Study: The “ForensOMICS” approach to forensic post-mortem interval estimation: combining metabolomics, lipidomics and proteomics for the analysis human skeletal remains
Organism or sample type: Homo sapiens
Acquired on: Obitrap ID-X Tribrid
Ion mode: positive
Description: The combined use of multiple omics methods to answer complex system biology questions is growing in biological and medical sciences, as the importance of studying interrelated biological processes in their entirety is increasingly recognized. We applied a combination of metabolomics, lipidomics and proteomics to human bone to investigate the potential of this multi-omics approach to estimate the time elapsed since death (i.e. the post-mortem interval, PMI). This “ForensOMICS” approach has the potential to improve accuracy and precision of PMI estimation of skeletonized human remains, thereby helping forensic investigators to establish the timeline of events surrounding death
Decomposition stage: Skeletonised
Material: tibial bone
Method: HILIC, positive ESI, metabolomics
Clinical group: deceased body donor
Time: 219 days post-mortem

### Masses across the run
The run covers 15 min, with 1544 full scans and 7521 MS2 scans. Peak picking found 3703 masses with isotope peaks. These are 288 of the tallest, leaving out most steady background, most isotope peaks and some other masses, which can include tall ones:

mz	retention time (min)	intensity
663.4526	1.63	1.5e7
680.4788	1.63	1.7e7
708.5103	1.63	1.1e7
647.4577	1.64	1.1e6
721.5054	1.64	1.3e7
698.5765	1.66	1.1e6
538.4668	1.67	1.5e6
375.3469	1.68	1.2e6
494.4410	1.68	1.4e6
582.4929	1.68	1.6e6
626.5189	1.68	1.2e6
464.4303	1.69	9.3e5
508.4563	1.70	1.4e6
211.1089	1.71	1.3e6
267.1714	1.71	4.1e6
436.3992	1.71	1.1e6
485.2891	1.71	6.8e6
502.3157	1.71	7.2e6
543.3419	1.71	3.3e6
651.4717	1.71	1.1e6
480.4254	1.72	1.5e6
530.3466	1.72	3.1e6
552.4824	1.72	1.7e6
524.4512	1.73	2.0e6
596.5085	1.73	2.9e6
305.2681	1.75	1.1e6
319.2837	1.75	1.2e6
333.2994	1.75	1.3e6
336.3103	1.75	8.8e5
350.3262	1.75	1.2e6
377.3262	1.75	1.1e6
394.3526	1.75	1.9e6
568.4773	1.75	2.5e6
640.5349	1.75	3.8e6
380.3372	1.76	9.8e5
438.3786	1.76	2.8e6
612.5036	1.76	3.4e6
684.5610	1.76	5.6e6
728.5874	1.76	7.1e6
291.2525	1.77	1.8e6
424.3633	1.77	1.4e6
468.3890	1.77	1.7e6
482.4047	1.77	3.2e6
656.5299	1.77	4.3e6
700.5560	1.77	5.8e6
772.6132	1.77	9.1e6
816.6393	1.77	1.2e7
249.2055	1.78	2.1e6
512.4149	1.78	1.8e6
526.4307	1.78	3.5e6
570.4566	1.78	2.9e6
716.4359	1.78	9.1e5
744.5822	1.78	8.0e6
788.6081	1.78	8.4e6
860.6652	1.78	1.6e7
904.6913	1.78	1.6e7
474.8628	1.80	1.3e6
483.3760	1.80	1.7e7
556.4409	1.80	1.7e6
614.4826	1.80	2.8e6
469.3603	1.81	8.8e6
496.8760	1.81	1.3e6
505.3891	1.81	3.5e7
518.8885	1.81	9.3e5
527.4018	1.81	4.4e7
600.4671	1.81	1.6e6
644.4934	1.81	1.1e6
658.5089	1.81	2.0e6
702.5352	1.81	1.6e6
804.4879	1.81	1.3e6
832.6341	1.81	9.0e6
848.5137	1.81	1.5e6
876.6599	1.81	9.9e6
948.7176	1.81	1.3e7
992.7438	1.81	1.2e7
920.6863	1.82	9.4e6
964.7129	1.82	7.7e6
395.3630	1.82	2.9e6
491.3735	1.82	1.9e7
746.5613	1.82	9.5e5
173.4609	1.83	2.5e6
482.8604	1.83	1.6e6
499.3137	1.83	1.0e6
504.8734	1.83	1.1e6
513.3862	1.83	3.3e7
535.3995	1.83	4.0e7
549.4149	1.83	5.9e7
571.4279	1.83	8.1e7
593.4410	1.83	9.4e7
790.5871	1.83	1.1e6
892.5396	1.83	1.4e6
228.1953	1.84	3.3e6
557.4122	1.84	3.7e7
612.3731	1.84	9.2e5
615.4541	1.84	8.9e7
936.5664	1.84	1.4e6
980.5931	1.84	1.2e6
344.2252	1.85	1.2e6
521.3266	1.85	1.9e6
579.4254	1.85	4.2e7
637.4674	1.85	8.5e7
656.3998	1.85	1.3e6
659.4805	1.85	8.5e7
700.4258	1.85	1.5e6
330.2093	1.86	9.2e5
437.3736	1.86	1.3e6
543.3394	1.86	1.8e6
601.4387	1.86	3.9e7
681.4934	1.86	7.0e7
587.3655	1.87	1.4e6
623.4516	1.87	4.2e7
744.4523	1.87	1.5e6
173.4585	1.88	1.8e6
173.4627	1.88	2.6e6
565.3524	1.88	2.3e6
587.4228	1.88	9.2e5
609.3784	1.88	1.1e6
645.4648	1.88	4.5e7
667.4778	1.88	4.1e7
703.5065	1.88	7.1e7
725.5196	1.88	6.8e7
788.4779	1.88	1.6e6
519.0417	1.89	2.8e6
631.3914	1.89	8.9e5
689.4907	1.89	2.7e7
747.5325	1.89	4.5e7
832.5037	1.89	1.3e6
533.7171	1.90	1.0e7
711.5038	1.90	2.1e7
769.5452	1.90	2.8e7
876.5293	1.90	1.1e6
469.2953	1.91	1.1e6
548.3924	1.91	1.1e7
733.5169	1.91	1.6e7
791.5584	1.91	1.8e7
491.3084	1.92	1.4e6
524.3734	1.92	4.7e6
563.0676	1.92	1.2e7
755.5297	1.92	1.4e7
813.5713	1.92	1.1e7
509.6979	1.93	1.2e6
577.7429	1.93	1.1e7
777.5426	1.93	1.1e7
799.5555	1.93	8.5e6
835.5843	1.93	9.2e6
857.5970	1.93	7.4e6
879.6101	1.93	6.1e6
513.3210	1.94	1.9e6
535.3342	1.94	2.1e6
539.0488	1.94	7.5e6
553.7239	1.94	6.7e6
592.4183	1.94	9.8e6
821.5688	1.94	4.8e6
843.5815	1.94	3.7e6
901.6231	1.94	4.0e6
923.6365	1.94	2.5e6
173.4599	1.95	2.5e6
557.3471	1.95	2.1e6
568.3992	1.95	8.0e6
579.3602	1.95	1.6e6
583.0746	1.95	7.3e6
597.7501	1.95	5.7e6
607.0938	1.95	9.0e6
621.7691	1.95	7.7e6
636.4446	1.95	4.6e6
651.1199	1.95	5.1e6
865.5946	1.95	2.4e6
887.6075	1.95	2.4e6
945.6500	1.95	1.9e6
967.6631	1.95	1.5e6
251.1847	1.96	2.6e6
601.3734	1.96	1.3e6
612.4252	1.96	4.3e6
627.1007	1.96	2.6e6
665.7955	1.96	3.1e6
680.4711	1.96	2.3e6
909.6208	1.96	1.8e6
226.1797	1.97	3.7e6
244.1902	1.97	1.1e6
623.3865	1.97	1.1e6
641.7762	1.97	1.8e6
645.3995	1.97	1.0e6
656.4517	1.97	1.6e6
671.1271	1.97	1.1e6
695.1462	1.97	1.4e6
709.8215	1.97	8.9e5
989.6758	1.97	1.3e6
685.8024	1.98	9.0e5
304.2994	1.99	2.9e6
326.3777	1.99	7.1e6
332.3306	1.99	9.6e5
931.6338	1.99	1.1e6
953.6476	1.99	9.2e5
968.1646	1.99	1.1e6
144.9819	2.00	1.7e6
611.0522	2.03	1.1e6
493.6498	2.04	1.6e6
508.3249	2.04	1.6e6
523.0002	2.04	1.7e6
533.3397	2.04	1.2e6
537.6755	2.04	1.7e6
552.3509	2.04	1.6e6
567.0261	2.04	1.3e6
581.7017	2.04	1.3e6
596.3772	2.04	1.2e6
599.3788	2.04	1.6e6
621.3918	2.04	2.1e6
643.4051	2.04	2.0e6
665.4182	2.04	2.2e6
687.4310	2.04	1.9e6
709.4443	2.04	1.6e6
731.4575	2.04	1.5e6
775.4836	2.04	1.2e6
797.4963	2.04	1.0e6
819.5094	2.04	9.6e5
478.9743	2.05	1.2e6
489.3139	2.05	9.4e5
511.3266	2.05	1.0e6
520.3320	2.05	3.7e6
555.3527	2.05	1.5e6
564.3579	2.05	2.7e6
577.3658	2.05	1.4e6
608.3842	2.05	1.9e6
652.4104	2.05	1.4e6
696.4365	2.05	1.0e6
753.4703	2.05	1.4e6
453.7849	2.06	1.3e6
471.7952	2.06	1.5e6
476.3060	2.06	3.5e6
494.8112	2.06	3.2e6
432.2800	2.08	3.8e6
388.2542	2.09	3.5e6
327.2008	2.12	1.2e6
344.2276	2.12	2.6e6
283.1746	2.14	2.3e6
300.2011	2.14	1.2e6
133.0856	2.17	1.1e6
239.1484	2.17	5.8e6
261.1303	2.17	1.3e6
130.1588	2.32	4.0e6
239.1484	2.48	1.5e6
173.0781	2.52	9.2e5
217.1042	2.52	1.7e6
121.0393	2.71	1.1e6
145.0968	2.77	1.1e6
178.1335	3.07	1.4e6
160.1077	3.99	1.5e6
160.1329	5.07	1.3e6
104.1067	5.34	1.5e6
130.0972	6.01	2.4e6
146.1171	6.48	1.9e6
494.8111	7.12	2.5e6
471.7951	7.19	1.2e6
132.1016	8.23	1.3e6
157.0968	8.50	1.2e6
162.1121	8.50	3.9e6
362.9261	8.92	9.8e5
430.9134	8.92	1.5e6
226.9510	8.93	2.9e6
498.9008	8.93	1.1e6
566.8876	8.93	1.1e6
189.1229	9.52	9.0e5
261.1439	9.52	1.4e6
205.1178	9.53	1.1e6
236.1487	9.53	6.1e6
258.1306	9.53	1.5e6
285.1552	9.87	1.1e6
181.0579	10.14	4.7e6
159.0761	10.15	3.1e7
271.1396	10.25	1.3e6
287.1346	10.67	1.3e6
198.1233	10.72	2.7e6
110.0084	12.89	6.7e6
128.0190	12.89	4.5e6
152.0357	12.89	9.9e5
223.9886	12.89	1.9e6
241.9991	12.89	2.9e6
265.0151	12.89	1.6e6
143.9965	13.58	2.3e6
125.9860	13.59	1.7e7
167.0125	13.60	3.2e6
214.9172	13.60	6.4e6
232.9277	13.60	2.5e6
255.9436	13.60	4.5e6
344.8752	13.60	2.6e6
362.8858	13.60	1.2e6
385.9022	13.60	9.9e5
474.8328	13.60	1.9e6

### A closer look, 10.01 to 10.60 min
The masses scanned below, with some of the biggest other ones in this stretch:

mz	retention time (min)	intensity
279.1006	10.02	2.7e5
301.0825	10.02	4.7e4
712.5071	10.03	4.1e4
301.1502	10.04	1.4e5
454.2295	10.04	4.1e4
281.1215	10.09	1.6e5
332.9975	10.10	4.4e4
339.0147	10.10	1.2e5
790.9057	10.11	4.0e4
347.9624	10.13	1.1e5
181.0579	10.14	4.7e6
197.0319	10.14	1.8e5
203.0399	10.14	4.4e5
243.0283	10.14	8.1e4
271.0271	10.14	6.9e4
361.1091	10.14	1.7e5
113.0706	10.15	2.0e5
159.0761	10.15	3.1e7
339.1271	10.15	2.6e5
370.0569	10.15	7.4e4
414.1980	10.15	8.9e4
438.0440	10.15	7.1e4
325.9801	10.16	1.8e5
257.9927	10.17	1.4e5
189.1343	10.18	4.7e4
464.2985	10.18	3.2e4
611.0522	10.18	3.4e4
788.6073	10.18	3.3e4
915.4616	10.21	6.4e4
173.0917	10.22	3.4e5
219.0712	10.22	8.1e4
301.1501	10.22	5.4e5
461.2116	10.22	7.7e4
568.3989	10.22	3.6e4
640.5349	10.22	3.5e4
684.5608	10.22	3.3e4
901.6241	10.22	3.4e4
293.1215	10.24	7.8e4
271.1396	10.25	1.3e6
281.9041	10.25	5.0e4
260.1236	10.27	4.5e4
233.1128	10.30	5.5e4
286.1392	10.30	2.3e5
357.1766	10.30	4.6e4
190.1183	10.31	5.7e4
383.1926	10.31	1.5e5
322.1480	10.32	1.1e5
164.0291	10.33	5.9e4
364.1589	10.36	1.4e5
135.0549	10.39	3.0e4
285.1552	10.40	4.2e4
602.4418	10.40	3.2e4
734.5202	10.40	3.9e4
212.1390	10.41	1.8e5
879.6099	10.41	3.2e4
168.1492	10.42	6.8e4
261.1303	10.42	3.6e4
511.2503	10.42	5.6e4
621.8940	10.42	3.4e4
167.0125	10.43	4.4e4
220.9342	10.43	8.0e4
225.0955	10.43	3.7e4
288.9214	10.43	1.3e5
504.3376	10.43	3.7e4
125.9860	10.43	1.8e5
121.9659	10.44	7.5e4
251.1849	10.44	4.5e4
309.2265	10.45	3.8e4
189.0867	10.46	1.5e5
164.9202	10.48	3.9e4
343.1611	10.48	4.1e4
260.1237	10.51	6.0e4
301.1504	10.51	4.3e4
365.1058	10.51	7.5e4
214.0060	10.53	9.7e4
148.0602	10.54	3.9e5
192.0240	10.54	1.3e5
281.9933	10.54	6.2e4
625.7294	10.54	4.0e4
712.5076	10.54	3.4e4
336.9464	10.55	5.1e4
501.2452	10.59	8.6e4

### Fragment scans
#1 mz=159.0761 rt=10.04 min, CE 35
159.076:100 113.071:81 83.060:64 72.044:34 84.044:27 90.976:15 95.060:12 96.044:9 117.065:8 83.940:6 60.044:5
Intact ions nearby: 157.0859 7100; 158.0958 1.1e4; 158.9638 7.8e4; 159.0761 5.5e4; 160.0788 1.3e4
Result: [M+H]+ of 5-hydroxyectoine (C6H10N2O3); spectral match. CC1=NC(C(=O)O)C(O)CN1. Compound class: Organic acids and derivatives / Carboxylic acids and derivatives.
Peak formulas, by exact mass:
  60.044 C2H6NO+
  72.044 C3H6NO+
  83.060 C4H7N2+
  84.044 C4H6NO+
  95.060 C5H7N2+
  96.044 C5H6NO+
  113.071 C5H9N2O+
  117.065 C4H9N2O2+
  159.076 C6H11N2O3+ (precursor)

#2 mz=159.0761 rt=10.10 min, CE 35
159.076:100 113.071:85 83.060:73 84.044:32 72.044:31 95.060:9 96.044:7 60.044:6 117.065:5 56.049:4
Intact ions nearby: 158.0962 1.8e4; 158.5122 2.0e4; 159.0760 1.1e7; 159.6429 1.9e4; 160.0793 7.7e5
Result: [M+H]+, C6H10N2O3, OC1CNC(C)=NC1C(=O)O, 5-hydroxyectoine [level 2]. Class: Carboxylic acids and derivatives.
Peak formulas, by exact mass:
  56.049 C3H6N+
  60.044 C2H6NO+
  72.044 C3H6NO+
  83.060 C4H7N2+
  84.044 C4H6NO+
  95.060 C5H7N2+
  96.044 C5H6NO+
  113.071 C5H9N2O+
  117.065 C4H9N2O2+
  159.076 C6H11N2O3+ (precursor)

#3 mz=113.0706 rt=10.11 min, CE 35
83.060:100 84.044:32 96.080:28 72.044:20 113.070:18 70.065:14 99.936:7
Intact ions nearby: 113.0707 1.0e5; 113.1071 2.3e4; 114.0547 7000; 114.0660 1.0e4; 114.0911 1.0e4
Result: Comes out with scan 2, which has this ion among its fragments, so it may be a piece formed before the scan. Going by this scan only: Ion formula C5H9N2O+; adduct and structure open. Possibly formed in the source. (p = 0.99).
Peak formulas, by exact mass:
  70.065 C4H8N+
  72.044 C3H6NO+
  83.060 C4H7N2+
  84.044 C4H6NO+
  113.070 C5H9N2O+ (precursor)

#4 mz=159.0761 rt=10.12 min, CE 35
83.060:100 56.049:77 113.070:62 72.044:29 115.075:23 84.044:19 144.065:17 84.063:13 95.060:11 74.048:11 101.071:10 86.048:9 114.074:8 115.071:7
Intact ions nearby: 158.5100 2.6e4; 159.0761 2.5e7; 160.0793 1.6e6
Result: Ion formula C6H11N2O3+; adduct and structure open. (p = 0.99).
Peak formulas, by exact mass:
  56.049 C3H6N+
  72.044 C3H6NO+
  83.060 C4H7N2+
  84.044 C4H6NO+
  95.060 C5H7N2+
  101.071 C4H9N2O+
  113.070 C5H9N2O+

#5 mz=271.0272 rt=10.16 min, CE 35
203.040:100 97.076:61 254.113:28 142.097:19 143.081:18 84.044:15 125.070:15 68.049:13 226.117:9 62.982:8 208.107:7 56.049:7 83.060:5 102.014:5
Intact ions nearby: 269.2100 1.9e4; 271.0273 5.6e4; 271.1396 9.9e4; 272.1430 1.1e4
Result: No annotation. The spectrum may be mixed.

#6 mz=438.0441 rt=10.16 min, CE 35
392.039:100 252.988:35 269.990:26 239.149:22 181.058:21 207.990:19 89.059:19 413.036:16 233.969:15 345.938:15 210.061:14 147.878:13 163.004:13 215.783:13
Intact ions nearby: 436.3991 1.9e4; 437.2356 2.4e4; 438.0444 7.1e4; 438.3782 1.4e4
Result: Tentative formulas, best first: C13H16N3O12S+ 0.56. Top candidate: [M+H]+ of C13H15N3O12S. If C13H16N3O12S+: fragments: 392.039 C12H14N3O10S+, 269.990 C6H8NO9S+, 233.969 C6H4NO7S+, 207.990 C5H6NO6S+, 89.059 C4H9O2+. Neutral losses: CH2O2 to 392.039.

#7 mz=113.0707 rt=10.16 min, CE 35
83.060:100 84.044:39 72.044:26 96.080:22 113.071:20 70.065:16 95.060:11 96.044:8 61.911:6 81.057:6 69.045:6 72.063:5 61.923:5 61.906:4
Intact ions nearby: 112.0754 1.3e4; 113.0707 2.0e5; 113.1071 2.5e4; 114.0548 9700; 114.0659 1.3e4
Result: Appears at about the same time as scan 2, which has this ion among its fragments, so it may be a piece broken off in the ion source. From this scan alone: Ion formula C5H9N2O+; adduct and structure open. Possibly formed in the source. (p = 0.99).
Peak formulas, by exact mass:
  69.045 C3H5N2+
  70.065 C4H8N+
  72.044 C3H6NO+
  83.060 C4H7N2+
  84.044 C4H6NO+
  95.060 C5H7N2+
  96.044 C5H6NO+
  113.071 C5H9N2O+ (precursor)

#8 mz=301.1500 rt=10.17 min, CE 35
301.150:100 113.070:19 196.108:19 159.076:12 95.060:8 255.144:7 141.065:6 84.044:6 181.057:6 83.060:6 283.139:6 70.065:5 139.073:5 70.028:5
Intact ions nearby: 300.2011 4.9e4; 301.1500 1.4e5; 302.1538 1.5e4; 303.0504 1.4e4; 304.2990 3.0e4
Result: Ion formula C12H21N4O5+; adduct and structure open. (p = 0.98).
Peak formulas, by exact mass:
  70.028 C3H4NO+
  70.065 C4H8N+
  83.060 C4H7N2+
  84.044 C4H6NO+
  95.060 C5H7N2+
  113.070 C5H9N2O+
  139.073 C6H9N3O+•
  141.065 C6H9N2O2+
  159.076 C6H11N2O3+
  196.108 C9H14N3O2+
  255.144 C11H19N4O3+
  283.139 C12H19N4O4+
  301.150 C12H21N4O5+ (precursor)

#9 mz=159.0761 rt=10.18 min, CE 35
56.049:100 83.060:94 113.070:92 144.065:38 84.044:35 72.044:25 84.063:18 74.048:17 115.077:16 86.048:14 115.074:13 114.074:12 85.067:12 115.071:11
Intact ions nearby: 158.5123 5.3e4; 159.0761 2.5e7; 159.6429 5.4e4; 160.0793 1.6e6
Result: Ion formula C6H11N2O3+; adduct and structure open. (p = 0.99).
Peak formulas, by exact mass:
  56.049 C3H6N+
  72.044 C3H6NO+
  83.060 C4H7N2+
  84.044 C4H6NO+
  113.070 C5H9N2O+

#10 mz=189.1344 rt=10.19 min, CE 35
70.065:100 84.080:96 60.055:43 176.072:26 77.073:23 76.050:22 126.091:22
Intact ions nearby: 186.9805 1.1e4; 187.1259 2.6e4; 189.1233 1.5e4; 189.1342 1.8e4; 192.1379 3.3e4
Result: Ion formula C7H17N4O2+; adduct and structure open. (p = 0.99). Likely class: Carboxylic acids and derivatives.
Peak formulas, by exact mass:
  70.065 C4H8N+
  84.080 C5H10N+

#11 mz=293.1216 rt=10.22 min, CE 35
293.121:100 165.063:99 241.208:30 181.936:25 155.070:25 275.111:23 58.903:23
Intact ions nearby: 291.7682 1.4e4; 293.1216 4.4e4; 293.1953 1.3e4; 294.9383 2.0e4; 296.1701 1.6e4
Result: Likely formula C11H18N4O4 ([M+Na]+, ion C11H18N4NaO4+). This ion alone may not settle the call. (p = 0.91).
Peak formulas, by exact mass:
  155.070 C8H11O3+
  165.063 C6H10N2NaO2+
  275.111 C11H16N4NaO3+
  293.121 C11H18N4NaO4+ (precursor)

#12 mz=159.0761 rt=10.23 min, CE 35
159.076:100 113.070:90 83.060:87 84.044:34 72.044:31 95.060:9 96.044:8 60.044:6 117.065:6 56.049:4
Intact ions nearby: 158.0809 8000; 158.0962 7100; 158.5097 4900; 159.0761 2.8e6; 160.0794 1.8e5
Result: 5-hydroxyectoine, C6H10N2O3, [M+H]+, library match (level 2). SMILES CC1=NC(C(=O)O)C(O)CN1 No standard was run, so an isomer is possible.
Peak formulas, by exact mass:
  56.049 C3H6N+
  60.044 C2H6NO+
  72.044 C3H6NO+
  83.060 C4H7N2+
  84.044 C4H6NO+
  95.060 C5H7N2+
  96.044 C5H6NO+
  113.070 C5H9N2O+
  117.065 C4H9N2O2+
  159.076 C6H11N2O3+ (precursor)

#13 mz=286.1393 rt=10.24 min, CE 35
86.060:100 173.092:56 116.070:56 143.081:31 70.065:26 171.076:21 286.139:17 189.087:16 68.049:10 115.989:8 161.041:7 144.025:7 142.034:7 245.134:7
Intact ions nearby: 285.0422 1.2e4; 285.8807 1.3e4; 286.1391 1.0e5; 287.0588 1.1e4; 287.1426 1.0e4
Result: Ion formula C12H20N3O5+; adduct and structure open. (p = 1.00). Likely class: Carboxylic acids and derivatives.
Peak formulas, by exact mass:
  68.049 C4H6N+
  70.065 C4H8N+
  86.060 C4H8NO+
  116.070 C5H10NO2+
  143.081 C6H11N2O2+
  171.076 C7H11N2O3+
  173.092 C7H13N2O3+
  189.087 C7H13N2O4+
  286.139 C12H20N3O5+ (precursor)

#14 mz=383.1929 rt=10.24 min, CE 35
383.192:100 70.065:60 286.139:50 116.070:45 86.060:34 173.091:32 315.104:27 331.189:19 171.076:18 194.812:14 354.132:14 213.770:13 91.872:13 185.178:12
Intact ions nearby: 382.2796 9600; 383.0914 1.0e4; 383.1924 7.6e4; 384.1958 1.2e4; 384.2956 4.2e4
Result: Likely formula C17H26N4O6 ([M+H]+, ion C17H27N4O6+). (p = 0.92).
Peak formulas, by exact mass:
  70.065 C4H8N+
  86.060 C4H8NO+
  116.070 C5H10NO2+
  171.076 C7H11N2O3+
  173.091 C7H13N2O3+
  286.139 C12H20N3O5+
  383.192 C17H27N4O6+ (precursor)
Ranked candidates for C17H26N4O6 [M+H]+:
  O=C(O)C1CCCN1C(=O)CNC(=O)C1CC(O)CN1C(=O)C1CCCN1 (in silico) 0.20
  none of these 0.80

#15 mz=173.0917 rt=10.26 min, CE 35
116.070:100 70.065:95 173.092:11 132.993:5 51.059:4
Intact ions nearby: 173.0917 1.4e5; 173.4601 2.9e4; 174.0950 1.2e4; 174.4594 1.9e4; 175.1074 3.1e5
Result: Ion formula C7H13N2O3+; adduct and structure open. (p = 1.00). Likely class: Carboxylic acids and derivatives. Possibly formed in the source.
Peak formulas, by exact mass:
  70.065 C4H8N+
  116.070 C5H10NO2+
  173.092 C7H13N2O3+ (precursor)

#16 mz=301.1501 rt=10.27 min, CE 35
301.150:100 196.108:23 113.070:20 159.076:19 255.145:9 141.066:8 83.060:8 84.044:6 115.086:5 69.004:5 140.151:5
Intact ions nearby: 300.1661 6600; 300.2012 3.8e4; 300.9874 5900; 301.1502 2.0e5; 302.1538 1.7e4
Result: Ion formula C12H21N4O5+; adduct and structure open. (p = 0.98).
Peak formulas, by exact mass:
  83.060 C4H7N2+
  84.044 C4H6NO+
  113.070 C5H9N2O+
  115.086 C5H11N2O+
  141.066 C6H9N2O2+
  159.076 C6H11N2O3+
  196.108 C9H14N3O2+
  255.145 C11H19N4O3+
  301.150 C12H21N4O5+ (precursor)

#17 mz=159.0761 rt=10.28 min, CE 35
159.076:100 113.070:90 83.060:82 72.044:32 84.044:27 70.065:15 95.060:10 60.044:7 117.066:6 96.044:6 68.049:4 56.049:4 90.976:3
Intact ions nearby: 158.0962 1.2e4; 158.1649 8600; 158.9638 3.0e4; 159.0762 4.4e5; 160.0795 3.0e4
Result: C6H10N2O3, [M+H]+: 5-hydroxyectoine or an isomer (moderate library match). CC1=NC(C(=O)O)C(O)CN1.
Peak formulas, by exact mass:
  56.049 C3H6N+
  60.044 C2H6NO+
  72.044 C3H6NO+
  83.060 C4H7N2+
  84.044 C4H6NO+
  95.060 C5H7N2+
  96.044 C5H6NO+
  113.070 C5H9N2O+
  117.066 C4H9N2O2+
  159.076 C6H11N2O3+ (precursor)

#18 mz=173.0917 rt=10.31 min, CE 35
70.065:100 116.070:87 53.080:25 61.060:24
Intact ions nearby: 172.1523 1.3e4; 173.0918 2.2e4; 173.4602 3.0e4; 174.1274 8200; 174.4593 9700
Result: Ion formula C7H13N2O3+; adduct and structure open. (p = 1.00). Likely class: Carboxylic acids and derivatives. Possibly formed in the source.
Peak formulas, by exact mass:
  70.065 C4H8N+
  116.070 C5H10NO2+

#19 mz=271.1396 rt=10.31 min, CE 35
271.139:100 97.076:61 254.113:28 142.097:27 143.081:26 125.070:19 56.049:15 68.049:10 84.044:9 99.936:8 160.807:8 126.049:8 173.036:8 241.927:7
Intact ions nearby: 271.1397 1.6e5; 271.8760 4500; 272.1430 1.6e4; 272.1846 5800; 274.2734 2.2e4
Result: Appears at about the same time as scan 11, and together they fit one molecule, C11H18N4O4, as [M+Na]+ there and [M+H]+ here. The ion is then C11H19N4O4+.
Peak formulas, by exact mass:
  56.049 C3H6N+
  68.049 C4H6N+
  84.044 C4H6NO+
  97.076 C5H9N2+
  125.070 C6H9N2O+
  142.097 C6H12N3O+
  143.081 C6H11N2O2+
  254.113 C11H16N3O4+
  271.139 C11H19N4O4+ (precursor)
Ranked candidates for C11H18N4O4 [M+H]+:
  CC1=NC(C(=O)NC(CCC(N)=O)C(=O)O)CCN1 (in silico) 0.19
  CN1C(=N)CCC1C(=O)NC(CCC(N)=O)C(=O)O (in silico) 0.03
  none of these 0.78

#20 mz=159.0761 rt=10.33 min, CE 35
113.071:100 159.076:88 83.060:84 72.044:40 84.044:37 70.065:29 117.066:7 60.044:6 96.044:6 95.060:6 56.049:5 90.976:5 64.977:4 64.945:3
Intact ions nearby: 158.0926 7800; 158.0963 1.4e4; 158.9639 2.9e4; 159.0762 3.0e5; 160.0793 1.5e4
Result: Level 3: C6H10N2O3 | [M+H]+ | 5-hydroxyectoine or isomer | C1(C(=O)O)N=C(C)NCC1O.
Peak formulas, by exact mass:
  56.049 C3H6N+
  60.044 C2H6NO+
  72.044 C3H6NO+
  83.060 C4H7N2+
  84.044 C4H6NO+
  95.060 C5H7N2+
  96.044 C5H6NO+
  113.071 C5H9N2O+
  117.066 C4H9N2O2+
  159.076 C6H11N2O3+ (precursor)

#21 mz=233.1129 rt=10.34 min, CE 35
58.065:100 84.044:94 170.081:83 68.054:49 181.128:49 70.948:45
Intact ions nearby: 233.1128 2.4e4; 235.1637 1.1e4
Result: Likely formula C9H16N2O5 ([M+H]+, ion C9H17N2O5+). (p = 0.93). Likely class: Carboxylic acids and derivatives.
Peak formulas, by exact mass:
  58.065 C3H8N+
  84.044 C4H6NO+
  170.081 C8H12NO3+
Ranked candidates for C9H16N2O5 [M+H]+:
  gamma-Glutamyl-2-aminobutyric acid, CCC(NC(=O)CCC(N)C(=O)O)C(=O)O 0.49
  CC(CNC(=O)CCC(N)C(=O)O)C(=O)O 0.08
  none of these 0.43

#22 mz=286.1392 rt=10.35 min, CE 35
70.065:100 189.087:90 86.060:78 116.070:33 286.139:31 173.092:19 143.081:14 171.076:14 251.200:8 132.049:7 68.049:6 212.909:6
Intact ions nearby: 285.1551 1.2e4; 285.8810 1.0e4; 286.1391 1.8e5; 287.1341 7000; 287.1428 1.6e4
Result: Ion formula C12H20N3O5+; adduct and structure open. (p = 1.00).
Peak formulas, by exact mass:
  68.049 C4H6N+
  70.065 C4H8N+
  86.060 C4H8NO+
  116.070 C5H10NO2+
  143.081 C6H11N2O2+
  171.076 C7H11N2O3+
  173.092 C7H13N2O3+
  189.087 C7H13N2O4+
  286.139 C12H20N3O5+ (precursor)

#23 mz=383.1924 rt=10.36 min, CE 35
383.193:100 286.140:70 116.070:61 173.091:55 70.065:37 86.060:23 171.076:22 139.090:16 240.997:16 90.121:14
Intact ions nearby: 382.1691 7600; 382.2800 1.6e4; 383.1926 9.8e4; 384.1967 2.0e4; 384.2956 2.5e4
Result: Likely formula C17H26N4O6 ([M+H]+, ion C17H27N4O6+). (p = 0.94).
Peak formulas, by exact mass:
  70.065 C4H8N+
  86.060 C4H8NO+
  116.070 C5H10NO2+
  171.076 C7H11N2O3+
  173.091 C7H13N2O3+
  286.140 C12H20N3O5+
  383.193 C17H27N4O6+ (precursor)
Ranked candidates for C17H26N4O6 [M+H]+:
  O=C(O)C1CCCN1C(=O)CNC(=O)C1CC(O)CN1C(=O)C1CCCN1 (in silico) 0.20
  none of these 0.80

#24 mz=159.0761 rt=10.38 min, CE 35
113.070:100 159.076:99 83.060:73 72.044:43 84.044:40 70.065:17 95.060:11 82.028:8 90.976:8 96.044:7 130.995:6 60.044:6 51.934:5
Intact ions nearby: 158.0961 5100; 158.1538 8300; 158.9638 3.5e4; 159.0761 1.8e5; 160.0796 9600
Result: [M+H]+ of C6H10N2O3. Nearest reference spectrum 5-hydroxyectoine, CC1=NC(C(=O)O)C(O)CN1; the fit is partial, so an isomer is as likely.
Peak formulas, by exact mass:
  60.044 C2H6NO+
  72.044 C3H6NO+
  83.060 C4H7N2+
  84.044 C4H6NO+
  95.060 C5H7N2+
  96.044 C5H6NO+
  113.070 C5H9N2O+
  159.076 C6H11N2O3+ (precursor)

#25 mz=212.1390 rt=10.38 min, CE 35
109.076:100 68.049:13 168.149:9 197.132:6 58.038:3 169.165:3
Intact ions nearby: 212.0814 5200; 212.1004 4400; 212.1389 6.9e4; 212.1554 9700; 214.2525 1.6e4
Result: Ion formula C10H18N3O2+; adduct and structure open. (p = 1.00).
Peak formulas, by exact mass:
  68.049 C4H6N+
  109.076 C6H9N2+
  168.149 C9H18N3+
Ranked candidates:
  Cc1ncc(CC(C(=O)O)[N+](C)(C)C)[nH]1 as [M]+ 0.08
  Cn1cncc1CC(C(=O)[O-])[N+](C)(C)C as [M+H]+ (in silico) 0.06
  Cn1cnc(CC(C(=O)O)[N+](C)(C)C)c1 as [M]+ 0.05
  CC(CC(=O)O)N(C)CCc1c[nH]cn1 as [M+H]+ 0.05
  none of these 0.76

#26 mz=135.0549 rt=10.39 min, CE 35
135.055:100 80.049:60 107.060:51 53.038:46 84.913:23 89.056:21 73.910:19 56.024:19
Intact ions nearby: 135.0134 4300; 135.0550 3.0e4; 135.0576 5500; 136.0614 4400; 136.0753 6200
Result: Likely formula C7H6N2O ([M+H]+, ion C7H7N2O+). (p = 0.83).
Peak formulas, by exact mass:
  53.038 C4H5+
  80.049 C5H6N+
  107.060 C6H7N2+
  135.055 C7H7N2O+ (precursor)

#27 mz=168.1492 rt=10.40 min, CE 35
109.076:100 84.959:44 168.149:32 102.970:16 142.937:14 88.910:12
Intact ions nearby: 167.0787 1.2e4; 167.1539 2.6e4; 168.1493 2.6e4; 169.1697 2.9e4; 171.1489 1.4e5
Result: Likely formula C9H17N3 ([M+H]+, ion C9H18N3+). (p = 0.92).
Peak formulas, by exact mass:
  109.076 C6H9N2+
  168.149 C9H18N3+ (precursor)

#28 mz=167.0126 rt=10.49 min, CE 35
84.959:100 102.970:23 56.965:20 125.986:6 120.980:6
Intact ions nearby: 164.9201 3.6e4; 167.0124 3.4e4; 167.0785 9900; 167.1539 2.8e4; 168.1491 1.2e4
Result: Likely inorganic or metal-containing ion. (p = 0.80) The spectrum may be mixed.

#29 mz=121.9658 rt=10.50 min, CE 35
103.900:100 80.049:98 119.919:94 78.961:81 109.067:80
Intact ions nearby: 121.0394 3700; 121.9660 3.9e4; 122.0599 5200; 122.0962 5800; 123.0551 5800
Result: Likely inorganic or metal-containing ion. (p = 0.65)

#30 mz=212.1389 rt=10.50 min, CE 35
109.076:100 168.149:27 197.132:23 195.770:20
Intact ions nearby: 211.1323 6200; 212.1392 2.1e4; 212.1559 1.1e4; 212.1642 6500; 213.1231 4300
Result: Likely formula C10H17N3O2 ([M+H]+, ion C10H18N3O2+). (p = 0.78).
Peak formulas, by exact mass:
  109.076 C6H9N2+
  168.149 C9H18N3+

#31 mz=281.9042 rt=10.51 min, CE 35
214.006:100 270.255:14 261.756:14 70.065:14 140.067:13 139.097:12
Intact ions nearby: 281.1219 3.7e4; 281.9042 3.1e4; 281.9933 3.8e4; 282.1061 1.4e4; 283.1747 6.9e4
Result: No annotation. The spectrum may be mixed.

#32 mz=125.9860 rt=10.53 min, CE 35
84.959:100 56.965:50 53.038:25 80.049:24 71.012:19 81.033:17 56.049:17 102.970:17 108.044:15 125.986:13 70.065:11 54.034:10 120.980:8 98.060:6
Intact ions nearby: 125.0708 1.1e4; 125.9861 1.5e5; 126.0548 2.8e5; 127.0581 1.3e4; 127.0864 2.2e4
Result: Unassigned. The spectrum may be mixed.

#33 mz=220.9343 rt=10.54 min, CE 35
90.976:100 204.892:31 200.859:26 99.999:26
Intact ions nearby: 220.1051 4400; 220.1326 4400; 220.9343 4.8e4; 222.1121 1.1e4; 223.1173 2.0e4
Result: Likely inorganic or metal-containing ion. (p = 0.65)

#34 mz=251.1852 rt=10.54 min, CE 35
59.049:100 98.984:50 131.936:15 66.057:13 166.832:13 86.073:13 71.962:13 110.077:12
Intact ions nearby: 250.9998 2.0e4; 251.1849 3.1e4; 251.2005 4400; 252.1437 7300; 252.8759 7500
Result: Ion formula C12H27O5+; adduct and structure open. A better scan would help confirm this. Much of the strong signal is not assigned to this ion.

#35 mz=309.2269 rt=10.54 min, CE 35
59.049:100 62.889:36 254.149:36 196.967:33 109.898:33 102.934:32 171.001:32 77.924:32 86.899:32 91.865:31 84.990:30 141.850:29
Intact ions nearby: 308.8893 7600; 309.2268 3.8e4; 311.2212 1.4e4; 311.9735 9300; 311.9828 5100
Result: Tentatively PPG (5), CC(O)COC(C)COC(C)COC(C)COC(C)CO (C15H32O6, [M+H]+). Much of the strong signal is not assigned to this ion.

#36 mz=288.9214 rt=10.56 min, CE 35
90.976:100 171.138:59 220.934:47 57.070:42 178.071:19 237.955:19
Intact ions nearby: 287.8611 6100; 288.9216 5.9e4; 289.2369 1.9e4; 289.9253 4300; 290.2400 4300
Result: No annotation.

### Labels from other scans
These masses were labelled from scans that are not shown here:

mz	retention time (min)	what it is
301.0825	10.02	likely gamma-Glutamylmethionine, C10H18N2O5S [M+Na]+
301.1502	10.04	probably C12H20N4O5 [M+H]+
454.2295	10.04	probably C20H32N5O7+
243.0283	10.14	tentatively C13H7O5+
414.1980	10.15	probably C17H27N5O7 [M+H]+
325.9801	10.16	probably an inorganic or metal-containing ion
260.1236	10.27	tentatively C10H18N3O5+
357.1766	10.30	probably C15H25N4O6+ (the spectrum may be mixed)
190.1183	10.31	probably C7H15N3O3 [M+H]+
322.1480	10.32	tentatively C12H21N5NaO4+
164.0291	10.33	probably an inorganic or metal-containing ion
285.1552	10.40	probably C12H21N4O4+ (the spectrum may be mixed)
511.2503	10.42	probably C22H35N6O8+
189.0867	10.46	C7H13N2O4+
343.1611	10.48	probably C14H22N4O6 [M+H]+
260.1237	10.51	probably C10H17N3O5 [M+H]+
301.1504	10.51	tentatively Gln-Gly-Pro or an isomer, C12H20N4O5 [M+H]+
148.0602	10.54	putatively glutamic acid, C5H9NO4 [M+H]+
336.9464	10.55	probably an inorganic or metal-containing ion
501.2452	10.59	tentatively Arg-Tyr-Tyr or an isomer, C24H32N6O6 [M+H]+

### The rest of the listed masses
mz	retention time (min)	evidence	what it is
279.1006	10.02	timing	probably [M+H]+ of the molecule that gives 301.0825 (likely gamma-Glutamylmethionine)
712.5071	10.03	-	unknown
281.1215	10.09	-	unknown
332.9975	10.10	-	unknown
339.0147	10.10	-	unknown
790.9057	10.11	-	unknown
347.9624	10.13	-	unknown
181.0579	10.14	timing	probably [M+Na]+ of the molecule that gives 159.0761 (putatively 5-hydroxyectoine)
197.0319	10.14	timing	probably [M+K]+ of the molecule that gives 159.0761 (putatively 5-hydroxyectoine)
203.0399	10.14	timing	probably [M+2Na-H]+ of the molecule that gives 159.0761 (putatively 5-hydroxyectoine)
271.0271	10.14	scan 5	unknown
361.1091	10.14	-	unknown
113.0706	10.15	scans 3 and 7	C5H9N2O+
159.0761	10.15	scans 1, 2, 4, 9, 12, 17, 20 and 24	putatively 5-hydroxyectoine, C6H10N2O3 [M+H]+
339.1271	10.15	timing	probably [2M+Na]+ of the molecule that gives 159.0761 (putatively 5-hydroxyectoine)
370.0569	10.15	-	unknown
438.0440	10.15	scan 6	unknown
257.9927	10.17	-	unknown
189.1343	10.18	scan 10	C7H17N4O2+
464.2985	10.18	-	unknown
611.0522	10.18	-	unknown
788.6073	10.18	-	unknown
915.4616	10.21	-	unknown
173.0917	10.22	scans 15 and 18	C7H13N2O3+
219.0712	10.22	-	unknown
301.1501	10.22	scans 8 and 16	C12H21N4O5+
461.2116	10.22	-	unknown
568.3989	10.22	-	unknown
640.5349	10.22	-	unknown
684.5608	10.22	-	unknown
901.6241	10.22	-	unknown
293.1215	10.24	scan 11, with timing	probably [M+Na]+ of the molecule that gives 271.1396 (C11H18N4O4)
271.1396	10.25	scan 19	probably C11H18N4O4 [M+H]+
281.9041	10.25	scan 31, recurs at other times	unknown (perhaps background, or a peak's tail)
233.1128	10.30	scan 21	probably C9H16N2O5 [M+H]+
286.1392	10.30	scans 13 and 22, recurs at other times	C12H20N3O5+ (perhaps background, or a peak's tail)
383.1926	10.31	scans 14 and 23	probably C17H26N4O6 [M+H]+
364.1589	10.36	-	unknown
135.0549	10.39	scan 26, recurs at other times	probably C7H6N2O [M+H]+ (perhaps background, or a peak's tail)
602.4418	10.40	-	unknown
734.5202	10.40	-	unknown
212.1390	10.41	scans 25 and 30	probably C10H17N3O2 [M+H]+
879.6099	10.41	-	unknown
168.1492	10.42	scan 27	probably C9H17N3 [M+H]+
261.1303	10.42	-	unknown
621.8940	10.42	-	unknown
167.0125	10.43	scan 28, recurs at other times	probably an inorganic or metal-containing ion (perhaps background, or a peak's tail)
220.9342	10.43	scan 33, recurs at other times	probably an inorganic or metal-containing ion (perhaps background, or a peak's tail)
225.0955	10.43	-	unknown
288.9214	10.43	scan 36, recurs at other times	unknown (perhaps background, or a peak's tail)
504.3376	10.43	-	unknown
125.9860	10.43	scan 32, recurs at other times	unknown (perhaps background, or a peak's tail)
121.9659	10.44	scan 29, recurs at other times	probably an inorganic or metal-containing ion (perhaps background, or a peak's tail)
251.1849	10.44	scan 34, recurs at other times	probably C12H27O5+ (the spectrum may be mixed) (perhaps background, or a peak's tail)
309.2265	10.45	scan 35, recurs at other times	tentatively PPG (5), C15H32O6 [M+H]+ (the spectrum may be mixed), usually a lab contaminant (perhaps background, or a peak's tail)
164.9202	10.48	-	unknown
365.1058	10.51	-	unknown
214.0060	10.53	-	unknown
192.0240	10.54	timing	probably [M+2Na-H]+ of the molecule that gives 148.0602 (putatively glutamic acid)
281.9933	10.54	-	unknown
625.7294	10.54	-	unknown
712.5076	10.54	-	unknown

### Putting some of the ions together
- At 10.02 min, 2 masses probably come from one molecule, likely gamma-Glutamylmethionine (C10H18N2O5S): 301.0825 [M+Na]+ and 279.1006 [M+H]+.
- At 10.15 min, 5 masses probably come from one molecule, putatively 5-hydroxyectoine (C6H10N2O3): 159.0761 [M+H]+, 181.0579 [M+Na]+, 197.0319 [M+K]+, 203.0399 [M+2Na-H]+ and 339.1271 [2M+Na]+.
- At 10.25 min, 2 masses probably come from one molecule, C11H18N4O4: 271.1396 [M+H]+ and 293.1215 [M+Na]+.
- At 10.54 min, 2 masses probably come from one molecule, putatively glutamic acid (C5H9NO4): 148.0602 [M+H]+ and 192.0240 [M+2Na-H]+.